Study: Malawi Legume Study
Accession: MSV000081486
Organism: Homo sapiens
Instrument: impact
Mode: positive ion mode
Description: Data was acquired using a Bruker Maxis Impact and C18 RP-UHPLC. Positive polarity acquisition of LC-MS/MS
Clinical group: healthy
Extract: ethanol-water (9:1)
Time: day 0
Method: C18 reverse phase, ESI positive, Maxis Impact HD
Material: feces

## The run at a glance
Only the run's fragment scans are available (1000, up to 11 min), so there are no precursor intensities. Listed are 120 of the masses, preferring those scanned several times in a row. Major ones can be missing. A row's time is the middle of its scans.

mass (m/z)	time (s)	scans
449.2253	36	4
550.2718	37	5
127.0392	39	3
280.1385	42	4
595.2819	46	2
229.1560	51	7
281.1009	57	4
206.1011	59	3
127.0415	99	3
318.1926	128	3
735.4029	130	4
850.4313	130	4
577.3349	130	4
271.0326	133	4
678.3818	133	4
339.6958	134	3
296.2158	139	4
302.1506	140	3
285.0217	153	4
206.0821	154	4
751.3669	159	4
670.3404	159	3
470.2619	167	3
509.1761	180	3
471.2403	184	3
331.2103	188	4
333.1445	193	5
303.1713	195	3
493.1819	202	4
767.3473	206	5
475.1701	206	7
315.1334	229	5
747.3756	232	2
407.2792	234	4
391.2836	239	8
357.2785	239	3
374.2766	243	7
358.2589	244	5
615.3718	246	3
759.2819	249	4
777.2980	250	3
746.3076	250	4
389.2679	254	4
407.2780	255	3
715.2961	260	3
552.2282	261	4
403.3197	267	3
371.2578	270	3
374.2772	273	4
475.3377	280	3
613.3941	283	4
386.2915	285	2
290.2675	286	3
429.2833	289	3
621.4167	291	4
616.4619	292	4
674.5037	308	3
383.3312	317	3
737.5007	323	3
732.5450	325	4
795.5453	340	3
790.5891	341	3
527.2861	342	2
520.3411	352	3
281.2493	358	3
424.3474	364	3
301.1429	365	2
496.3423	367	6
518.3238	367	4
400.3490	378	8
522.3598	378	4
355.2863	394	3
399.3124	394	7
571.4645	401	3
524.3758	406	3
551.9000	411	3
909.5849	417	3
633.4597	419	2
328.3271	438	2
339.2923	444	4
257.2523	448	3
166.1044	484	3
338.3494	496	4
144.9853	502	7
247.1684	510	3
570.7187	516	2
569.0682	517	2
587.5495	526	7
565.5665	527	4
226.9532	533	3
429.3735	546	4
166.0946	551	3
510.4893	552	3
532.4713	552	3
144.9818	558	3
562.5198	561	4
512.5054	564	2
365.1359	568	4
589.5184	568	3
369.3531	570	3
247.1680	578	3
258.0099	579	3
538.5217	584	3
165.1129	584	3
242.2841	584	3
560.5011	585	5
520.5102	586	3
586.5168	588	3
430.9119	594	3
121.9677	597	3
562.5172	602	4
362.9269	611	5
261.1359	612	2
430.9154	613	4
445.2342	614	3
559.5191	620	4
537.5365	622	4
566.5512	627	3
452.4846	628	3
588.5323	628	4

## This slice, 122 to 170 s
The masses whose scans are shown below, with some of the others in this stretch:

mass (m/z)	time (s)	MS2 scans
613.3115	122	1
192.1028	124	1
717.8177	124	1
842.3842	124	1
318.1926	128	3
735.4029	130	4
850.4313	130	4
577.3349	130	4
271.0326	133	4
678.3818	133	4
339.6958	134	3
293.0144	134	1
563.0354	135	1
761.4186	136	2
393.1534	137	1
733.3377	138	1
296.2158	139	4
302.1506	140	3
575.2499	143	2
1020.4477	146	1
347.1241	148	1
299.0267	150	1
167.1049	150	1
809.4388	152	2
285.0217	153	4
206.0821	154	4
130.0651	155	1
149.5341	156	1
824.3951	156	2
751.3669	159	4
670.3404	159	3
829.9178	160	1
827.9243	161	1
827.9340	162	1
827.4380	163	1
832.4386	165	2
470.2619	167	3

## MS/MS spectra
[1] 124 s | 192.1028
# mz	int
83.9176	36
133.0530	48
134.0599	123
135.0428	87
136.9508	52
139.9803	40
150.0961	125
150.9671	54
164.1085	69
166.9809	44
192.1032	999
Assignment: Ion formula probably C11H14NO2+.

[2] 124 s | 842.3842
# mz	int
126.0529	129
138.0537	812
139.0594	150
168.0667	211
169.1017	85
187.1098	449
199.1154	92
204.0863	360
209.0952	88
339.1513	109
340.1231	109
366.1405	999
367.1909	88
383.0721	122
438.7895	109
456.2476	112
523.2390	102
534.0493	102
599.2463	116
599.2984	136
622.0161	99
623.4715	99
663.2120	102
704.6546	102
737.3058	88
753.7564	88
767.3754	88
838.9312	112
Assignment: Ion formula probably C40H60NO18+. (p = 0.53).
Annotated peaks:
168.0667 = C8H10NO3+
169.1017 = C13H13+
204.0863 = C8H14NO5+
209.0952 = C15H13O+
340.1231 = C12H22NO10+
366.1405 = C14H24NO10+
367.1909 = C23H27O4+
456.2476 = C19H38NO11+
523.2390 = C23H39O13+
663.2120 = C28H39O18+
737.3058 = C36H49O16+

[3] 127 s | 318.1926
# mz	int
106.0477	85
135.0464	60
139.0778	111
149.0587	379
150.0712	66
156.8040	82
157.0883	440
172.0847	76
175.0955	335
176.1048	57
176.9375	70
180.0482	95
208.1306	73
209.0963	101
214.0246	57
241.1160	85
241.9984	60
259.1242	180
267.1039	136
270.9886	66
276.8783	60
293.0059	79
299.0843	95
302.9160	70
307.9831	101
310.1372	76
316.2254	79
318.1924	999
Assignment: The ion is C15H28NO6+. A better scan would help confirm this.

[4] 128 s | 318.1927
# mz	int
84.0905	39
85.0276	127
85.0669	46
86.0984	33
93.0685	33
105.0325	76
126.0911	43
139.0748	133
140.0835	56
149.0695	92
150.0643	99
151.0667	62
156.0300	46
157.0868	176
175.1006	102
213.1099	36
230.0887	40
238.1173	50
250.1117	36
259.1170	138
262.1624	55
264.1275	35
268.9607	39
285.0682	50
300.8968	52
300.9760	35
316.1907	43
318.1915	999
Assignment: The ion is C15H28NO6+. A better scan would help confirm this.

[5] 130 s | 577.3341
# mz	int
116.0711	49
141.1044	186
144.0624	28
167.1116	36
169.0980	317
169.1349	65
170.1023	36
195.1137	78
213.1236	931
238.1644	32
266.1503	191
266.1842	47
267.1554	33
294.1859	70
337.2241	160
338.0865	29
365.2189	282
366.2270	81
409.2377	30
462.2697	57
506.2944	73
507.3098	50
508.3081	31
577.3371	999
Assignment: Likely formula C28H44N6O7 ([M+H]+, ion C28H45N6O7+). (p = 0.94).
Chance of each structure for C28H44N6O7 [M+H]+:
CC(N)C(=O)N1CCCC1C(=O)N1CCCC1C(=O)NC(C(=O)N1CCCC1C(=O)N1CCCC1C(=O)O)C(C)C (in silico), p=0.19
something else, p=0.81
Annotated peaks:
116.0711 = C5H10NO2+
141.1044 = C7H13N2O+
169.0980 = C8H13N2O2+
169.1349 = C9H17N2O+
195.1137 = C10H15N2O2+
213.1236 = C10H17N2O3+
266.1503 = C13H20N3O3+
266.1842 = C9H24N5O4+
294.1859 = C20H24NO+
462.2697 = C23H36N5O5+
506.2944 = C25H40N5O6+ (C3H5NO lost)
577.3371 = C28H45N6O7+ precursor

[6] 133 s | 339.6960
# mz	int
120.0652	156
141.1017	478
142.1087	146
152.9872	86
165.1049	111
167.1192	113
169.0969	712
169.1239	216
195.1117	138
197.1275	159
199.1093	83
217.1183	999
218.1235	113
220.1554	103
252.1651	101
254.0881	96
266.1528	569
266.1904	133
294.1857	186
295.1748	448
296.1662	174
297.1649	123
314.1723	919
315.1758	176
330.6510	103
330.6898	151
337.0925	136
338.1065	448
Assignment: Fragments with one fitting formula: 120.0652 C4H10NO3+.

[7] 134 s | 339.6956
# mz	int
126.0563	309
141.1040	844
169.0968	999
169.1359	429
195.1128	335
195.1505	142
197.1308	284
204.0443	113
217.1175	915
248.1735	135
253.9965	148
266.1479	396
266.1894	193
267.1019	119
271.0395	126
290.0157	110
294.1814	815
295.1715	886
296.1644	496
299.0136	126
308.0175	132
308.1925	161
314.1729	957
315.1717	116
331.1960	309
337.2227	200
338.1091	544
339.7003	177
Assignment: Unassigned.

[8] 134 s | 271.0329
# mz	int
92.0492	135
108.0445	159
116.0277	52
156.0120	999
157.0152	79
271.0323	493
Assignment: C9H10N4O2S2, seen as [M+H]+. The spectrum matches sulfamethizole, Cc1nnc(NS(=O)(=O)c2ccc(N)cc2)s1 (MSI level 2).
Annotated peaks:
92.0492 = C6H6N+ from *c1ccc(N)cc1
108.0445 = C6H6NO+
116.0277 = C3H6N3S+
156.0120 = C6H6NO2S+ from *S(=O)(=O)c1ccc(N)cc1
271.0323 = C9H11N4O2S2+ precursor

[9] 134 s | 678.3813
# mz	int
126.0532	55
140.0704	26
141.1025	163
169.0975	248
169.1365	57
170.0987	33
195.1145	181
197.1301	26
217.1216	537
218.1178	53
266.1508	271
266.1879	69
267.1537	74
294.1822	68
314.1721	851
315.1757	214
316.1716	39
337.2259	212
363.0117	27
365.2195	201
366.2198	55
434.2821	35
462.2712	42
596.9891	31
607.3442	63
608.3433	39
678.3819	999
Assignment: Likely formula C32H51N7O9 ([M+H]+, ion C32H52N7O9+). (p = 0.97).
Chance of each structure for C32H51N7O9 [M+H]+:
CC(N)C(=O)N1CCCC1C(=O)N1CCCC1C(=O)NC(C(=O)N1CCCC1C(=O)N1CCCC1C(=O)NC(C(=O)O)C(C)O)C(C)C (in silico), p=0.20
something else, p=0.80
Annotated peaks:
141.1025 = C7H13N2O+
169.0975 = C8H13N2O2+
195.1145 = C10H15N2O2+
266.1508 = C13H20N3O3+
266.1879 = C14H24N3O2+
294.1822 = C15H24N3O3+
607.3442 = C29H47N6O8+ (C3H5NO lost)
608.3433 = C28H46N7O8+ (C4H6O lost)
678.3819 = C32H52N7O9+ precursor

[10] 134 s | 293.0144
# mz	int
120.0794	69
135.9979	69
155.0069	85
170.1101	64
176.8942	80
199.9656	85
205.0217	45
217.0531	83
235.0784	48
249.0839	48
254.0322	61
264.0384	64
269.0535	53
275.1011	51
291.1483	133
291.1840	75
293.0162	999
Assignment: Comes out with scan 8, and together they fit one molecule, C9H10N4O2S2, as [M+H]+ there and [M+Na]+ here. So this ion is probably C9H10N4NaO2S2+.

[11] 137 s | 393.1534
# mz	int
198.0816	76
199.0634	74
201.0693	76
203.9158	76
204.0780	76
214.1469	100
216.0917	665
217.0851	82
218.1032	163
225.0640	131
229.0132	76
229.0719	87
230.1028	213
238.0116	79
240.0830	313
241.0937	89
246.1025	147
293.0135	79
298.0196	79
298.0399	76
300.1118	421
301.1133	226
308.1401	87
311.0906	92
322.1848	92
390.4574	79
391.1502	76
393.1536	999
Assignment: Ion formula probably C16H21N6O6+. A better scan would help confirm this. (p = 0.72).
Chance of each structure for C16H20N6O6 [M+H]+:
COC(=O)NC(C(=O)OC)C(O)Cc1c(C)nc2n(C)c3nc[nH]c3c(=O)n12, p=0.31
something else, p=0.69
Annotated peaks:
199.0634 = C10H7N4O+
204.0780 = C10H10N3O2+
241.0937 = C9H13N4O4+
300.1118 = C14H14N5O3+ (C2H7NO3 lost)
301.1133 = C11H17N4O6+ (C5H4N2 lost)
311.0906 = C14H11N6O3+

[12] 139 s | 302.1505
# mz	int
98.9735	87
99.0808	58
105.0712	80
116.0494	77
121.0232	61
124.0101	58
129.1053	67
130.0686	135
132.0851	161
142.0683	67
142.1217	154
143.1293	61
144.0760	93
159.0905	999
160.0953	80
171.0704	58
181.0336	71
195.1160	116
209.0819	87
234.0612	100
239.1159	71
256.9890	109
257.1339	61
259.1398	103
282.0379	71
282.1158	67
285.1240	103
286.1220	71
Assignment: Tentatively trp-pro, NC(Cc1c[nH]c2ccccc12)C(=O)N1CCCC1C(=O)O or a related isomer (C16H19N3O3, [M+H]+). (p = 0.56).
Chance of each structure for C16H19N3O3 [M+H]+:
trp-pro, NC(Cc1c[nH]c2ccccc12)C(=O)N1CCCC1C(=O)O, p=0.24
something else, p=0.76
Annotated peaks:
99.0808 = C6H11O+
105.0712 = C8H9+
116.0494 = C8H6N+
142.1217 = C8H16NO+
144.0760 = C5H10N3O2+
195.1160 = C15H15+
285.1240 = C16H17N2O3+ (NH3 lost)
286.1220 = C15H16N3O3+ (CH4 lost)

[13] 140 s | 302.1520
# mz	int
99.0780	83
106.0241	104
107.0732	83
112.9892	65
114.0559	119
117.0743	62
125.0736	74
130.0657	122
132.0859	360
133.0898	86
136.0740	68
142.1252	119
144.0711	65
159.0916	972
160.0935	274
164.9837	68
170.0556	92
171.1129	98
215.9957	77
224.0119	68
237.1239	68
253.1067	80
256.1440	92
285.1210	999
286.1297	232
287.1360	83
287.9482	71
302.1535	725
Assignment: Ion formula probably C16H20N3O3+.

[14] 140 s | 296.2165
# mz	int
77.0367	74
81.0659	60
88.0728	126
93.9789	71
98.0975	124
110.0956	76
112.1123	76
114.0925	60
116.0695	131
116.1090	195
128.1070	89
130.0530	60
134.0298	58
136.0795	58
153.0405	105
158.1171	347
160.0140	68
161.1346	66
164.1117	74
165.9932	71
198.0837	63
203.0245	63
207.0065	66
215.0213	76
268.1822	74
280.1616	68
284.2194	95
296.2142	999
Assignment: Fragments with one fitting formula: 116.0695 C5H10NO2+, 112.1123 C7H14N+, 98.0975 C6H12N+.

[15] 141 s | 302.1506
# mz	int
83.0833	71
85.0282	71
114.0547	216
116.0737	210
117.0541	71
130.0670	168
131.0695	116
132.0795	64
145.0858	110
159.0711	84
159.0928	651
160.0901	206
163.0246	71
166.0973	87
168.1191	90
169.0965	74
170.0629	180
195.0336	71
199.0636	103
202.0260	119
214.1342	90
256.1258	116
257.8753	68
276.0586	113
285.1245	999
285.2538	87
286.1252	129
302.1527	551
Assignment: Likely trp-pro, NC(Cc1c[nH]c2ccccc12)C(=O)N1CCCC1C(=O)O or a close isomer (C16H19N3O3, [M+H]+). (p = 0.76).
Chance of each structure for C16H19N3O3 [M+H]+:
trp-pro, NC(Cc1c[nH]c2ccccc12)C(=O)N1CCCC1C(=O)O, p=0.47
NC(Cc1cc2ccccc2[nH]1)C(=O)N1CCCC1C(=O)O, p=0.04
COC(=O)C1(NC(=O)C(N)Cc2c[nH]c3ccccc23)CC1, p=0.04
something else, p=0.45
Annotated peaks:
85.0282 = C4H5O2+
114.0547 = C5H8NO2+
117.0541 = C5H9O3+
130.0670 = C9H8N+
145.0858 = C7H13O3+
159.0928 = C10H11N2+
166.0973 = C8H12N3O+
169.0965 = C8H13N2O2+
214.1342 = C13H16N3+ (C3H4O3 lost)
285.1245 = C16H17N2O3+ (NH3 lost)
302.1527 = C16H20N3O3+ precursor

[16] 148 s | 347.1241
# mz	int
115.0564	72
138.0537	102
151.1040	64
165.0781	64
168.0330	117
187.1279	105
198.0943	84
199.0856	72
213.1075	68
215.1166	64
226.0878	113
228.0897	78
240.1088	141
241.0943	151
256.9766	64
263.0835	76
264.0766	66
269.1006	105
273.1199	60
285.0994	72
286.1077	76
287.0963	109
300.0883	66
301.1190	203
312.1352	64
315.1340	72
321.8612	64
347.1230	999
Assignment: Ion formula probably C20H20NaO4+. Another ion of the same compound would help confirm this.

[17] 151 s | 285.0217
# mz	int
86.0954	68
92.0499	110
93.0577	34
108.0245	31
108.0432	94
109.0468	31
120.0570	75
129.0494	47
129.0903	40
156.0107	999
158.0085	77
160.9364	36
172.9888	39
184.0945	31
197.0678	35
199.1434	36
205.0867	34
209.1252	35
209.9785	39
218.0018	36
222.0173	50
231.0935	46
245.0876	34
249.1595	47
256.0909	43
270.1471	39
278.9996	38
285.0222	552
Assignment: [M+H]+ of C10H9ClN4O2S; best candidate, uncertain: Sulfachloropyridazine, Nc1ccc(S(=O)(=O)Nc2ccc(Cl)nn2)cc1. (p = 0.58).
Chance of each structure for C10H9ClN4O2S [M+H]+:
Sulfachloropyridazine, Nc1ccc(S(=O)(=O)Nc2ccc(Cl)nn2)cc1, p=0.58
Sulfaclozine, Nc1ccc(S(=O)(=O)Nc2cncc(Cl)n2)cc1, p=0.33
sulfachlorpyrazine, Nc1ccc(S(=O)(=O)Nc2cnc(Cl)cn2)cc1, p=0.04
something else, p=0.05
Annotated peaks:
92.0499 = C6H6N+
120.0570 = C6H6N3+
285.0222 = C10H10ClN4O2S+ precursor

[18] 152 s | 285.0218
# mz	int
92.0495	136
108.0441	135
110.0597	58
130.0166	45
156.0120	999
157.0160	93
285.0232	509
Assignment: Likely Sulfachloropyridazine, Nc1ccc(S(=O)(=O)Nc2ccc(Cl)nn2)cc1 (C10H9ClN4O2S, [M+H]+). (p = 0.89). Likely class: Benzene and substituted derivatives.
Chance of each structure for C10H9ClN4O2S [M+H]+:
Sulfachloropyridazine, Nc1ccc(S(=O)(=O)Nc2ccc(Cl)nn2)cc1, p=0.89
Sulfaclozine, Nc1ccc(S(=O)(=O)Nc2cncc(Cl)n2)cc1, p=0.04
something else, p=0.07
Annotated peaks:
92.0495 = C6H6N+ from *c1ccc(N)cc1
108.0441 = C6H6NO+
110.0597 = C6H8NO+
130.0166 = C4H5ClN3+ from *Nc1ccc(Cl)nn1
156.0120 = C6H6NO2S+ from *S(=O)(=O)c1ccc(N)cc1
285.0232 = C10H10ClN4O2S+ precursor

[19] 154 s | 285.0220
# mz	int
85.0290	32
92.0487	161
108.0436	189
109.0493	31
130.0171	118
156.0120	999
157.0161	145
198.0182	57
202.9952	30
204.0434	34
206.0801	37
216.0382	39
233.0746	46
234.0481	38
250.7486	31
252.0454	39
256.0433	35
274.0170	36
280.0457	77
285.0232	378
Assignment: Likely Sulfachloropyridazine, Nc1ccc(S(=O)(=O)Nc2ccc(Cl)nn2)cc1 (C10H9ClN4O2S, [M+H]+). (p = 0.86).
Chance of each structure for C10H9ClN4O2S [M+H]+:
Sulfachloropyridazine, Nc1ccc(S(=O)(=O)Nc2ccc(Cl)nn2)cc1, p=0.86
Sulfaclozine, Nc1ccc(S(=O)(=O)Nc2cncc(Cl)n2)cc1, p=0.04
something else, p=0.10
Annotated peaks:
92.0487 = C6H6N+ from *c1ccc(N)cc1
130.0171 = C4H5ClN3+ from *Nc1ccc(Cl)nn1
156.0120 = C6H6NO2S+ from *S(=O)(=O)c1ccc(N)cc1
285.0232 = C10H10ClN4O2S+ precursor

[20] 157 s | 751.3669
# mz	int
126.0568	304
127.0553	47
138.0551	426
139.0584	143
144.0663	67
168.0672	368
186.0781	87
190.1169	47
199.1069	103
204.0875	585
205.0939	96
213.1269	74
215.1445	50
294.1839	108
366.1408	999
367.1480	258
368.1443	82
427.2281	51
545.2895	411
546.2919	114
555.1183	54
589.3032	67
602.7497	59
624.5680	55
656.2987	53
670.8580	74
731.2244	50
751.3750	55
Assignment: Fragments with one fitting formula: 144.0663 C6H10NO3+, 126.0568 C6H8NO2+.

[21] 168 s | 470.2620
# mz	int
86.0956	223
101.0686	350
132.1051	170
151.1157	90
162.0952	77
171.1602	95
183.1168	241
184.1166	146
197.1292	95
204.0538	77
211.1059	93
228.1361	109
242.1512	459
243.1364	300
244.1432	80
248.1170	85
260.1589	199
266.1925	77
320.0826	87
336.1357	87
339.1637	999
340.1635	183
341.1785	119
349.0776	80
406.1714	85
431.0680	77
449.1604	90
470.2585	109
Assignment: Likely formula C26H35N3O5 ([M+H]+, ion C26H36N3O5+). A better scan would help confirm this. (p = 0.86).
Chance of each structure for C26H35N3O5 [M+H]+:
COc1cc(C=CC(=O)NCCCCNCCCNC(=O)CCc2ccc(O)cc2)ccc1O (in silico), p=0.11
COc1cc(C=CC(=O)NCCCNCCCCNC(=O)CCc2ccc(O)cc2)ccc1O (in silico), p=0.06
something else, p=0.83
Annotated peaks:
86.0956 = C5H12N+
183.1168 = C14H15+
197.1292 = C10H17N2O2+
228.1361 = C10H18N3O3+
242.1512 = C11H20N3O3+
243.1364 = C11H19N2O4+
260.1589 = C11H22N3O4+
266.1925 = C19H24N+
340.1635 = C19H22N3O3+

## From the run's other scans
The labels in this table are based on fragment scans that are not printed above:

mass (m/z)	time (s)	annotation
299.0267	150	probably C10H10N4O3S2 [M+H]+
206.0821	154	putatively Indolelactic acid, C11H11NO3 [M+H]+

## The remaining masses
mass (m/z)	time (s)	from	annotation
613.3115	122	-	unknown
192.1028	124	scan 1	tentatively C11H14NO2+
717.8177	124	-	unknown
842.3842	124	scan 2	tentatively C40H60NO18+
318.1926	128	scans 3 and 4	probably C15H28NO6+
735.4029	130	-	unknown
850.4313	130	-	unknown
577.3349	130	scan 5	probably C28H44N6O7 [M+H]+
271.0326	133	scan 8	putatively sulfamethizole, C9H10N4O2S2 [M+H]+, often an added standard
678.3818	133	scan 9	probably C32H51N7O9 [M+H]+
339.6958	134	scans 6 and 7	unknown
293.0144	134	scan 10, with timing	probably [M+Na]+ of the molecule that gives 271.0326 (putatively sulfamethizole), often an added standard
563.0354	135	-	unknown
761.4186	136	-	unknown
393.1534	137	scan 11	tentatively C16H21N6O6+
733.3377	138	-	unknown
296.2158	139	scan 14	unknown
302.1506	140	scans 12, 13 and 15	likely trp-pro or an isomer, C16H19N3O3 [M+H]+
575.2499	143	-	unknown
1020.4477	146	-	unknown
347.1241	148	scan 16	tentatively C20H20NaO4+
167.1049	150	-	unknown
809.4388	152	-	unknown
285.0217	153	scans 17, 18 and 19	likely Sulfachloropyridazine, C10H9ClN4O2S [M+H]+, often an added standard
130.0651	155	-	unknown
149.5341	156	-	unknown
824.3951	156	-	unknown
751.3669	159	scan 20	unknown
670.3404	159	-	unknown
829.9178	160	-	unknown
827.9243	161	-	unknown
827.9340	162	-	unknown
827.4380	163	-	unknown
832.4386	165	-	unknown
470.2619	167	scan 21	probably C26H35N3O5 [M+H]+

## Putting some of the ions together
- At 133 s, 2 masses probably come from one molecule, putatively sulfamethizole (C9H10N4O2S2), often an added standard: 271.0326 [M+H]+ and 293.0144 [M+Na]+.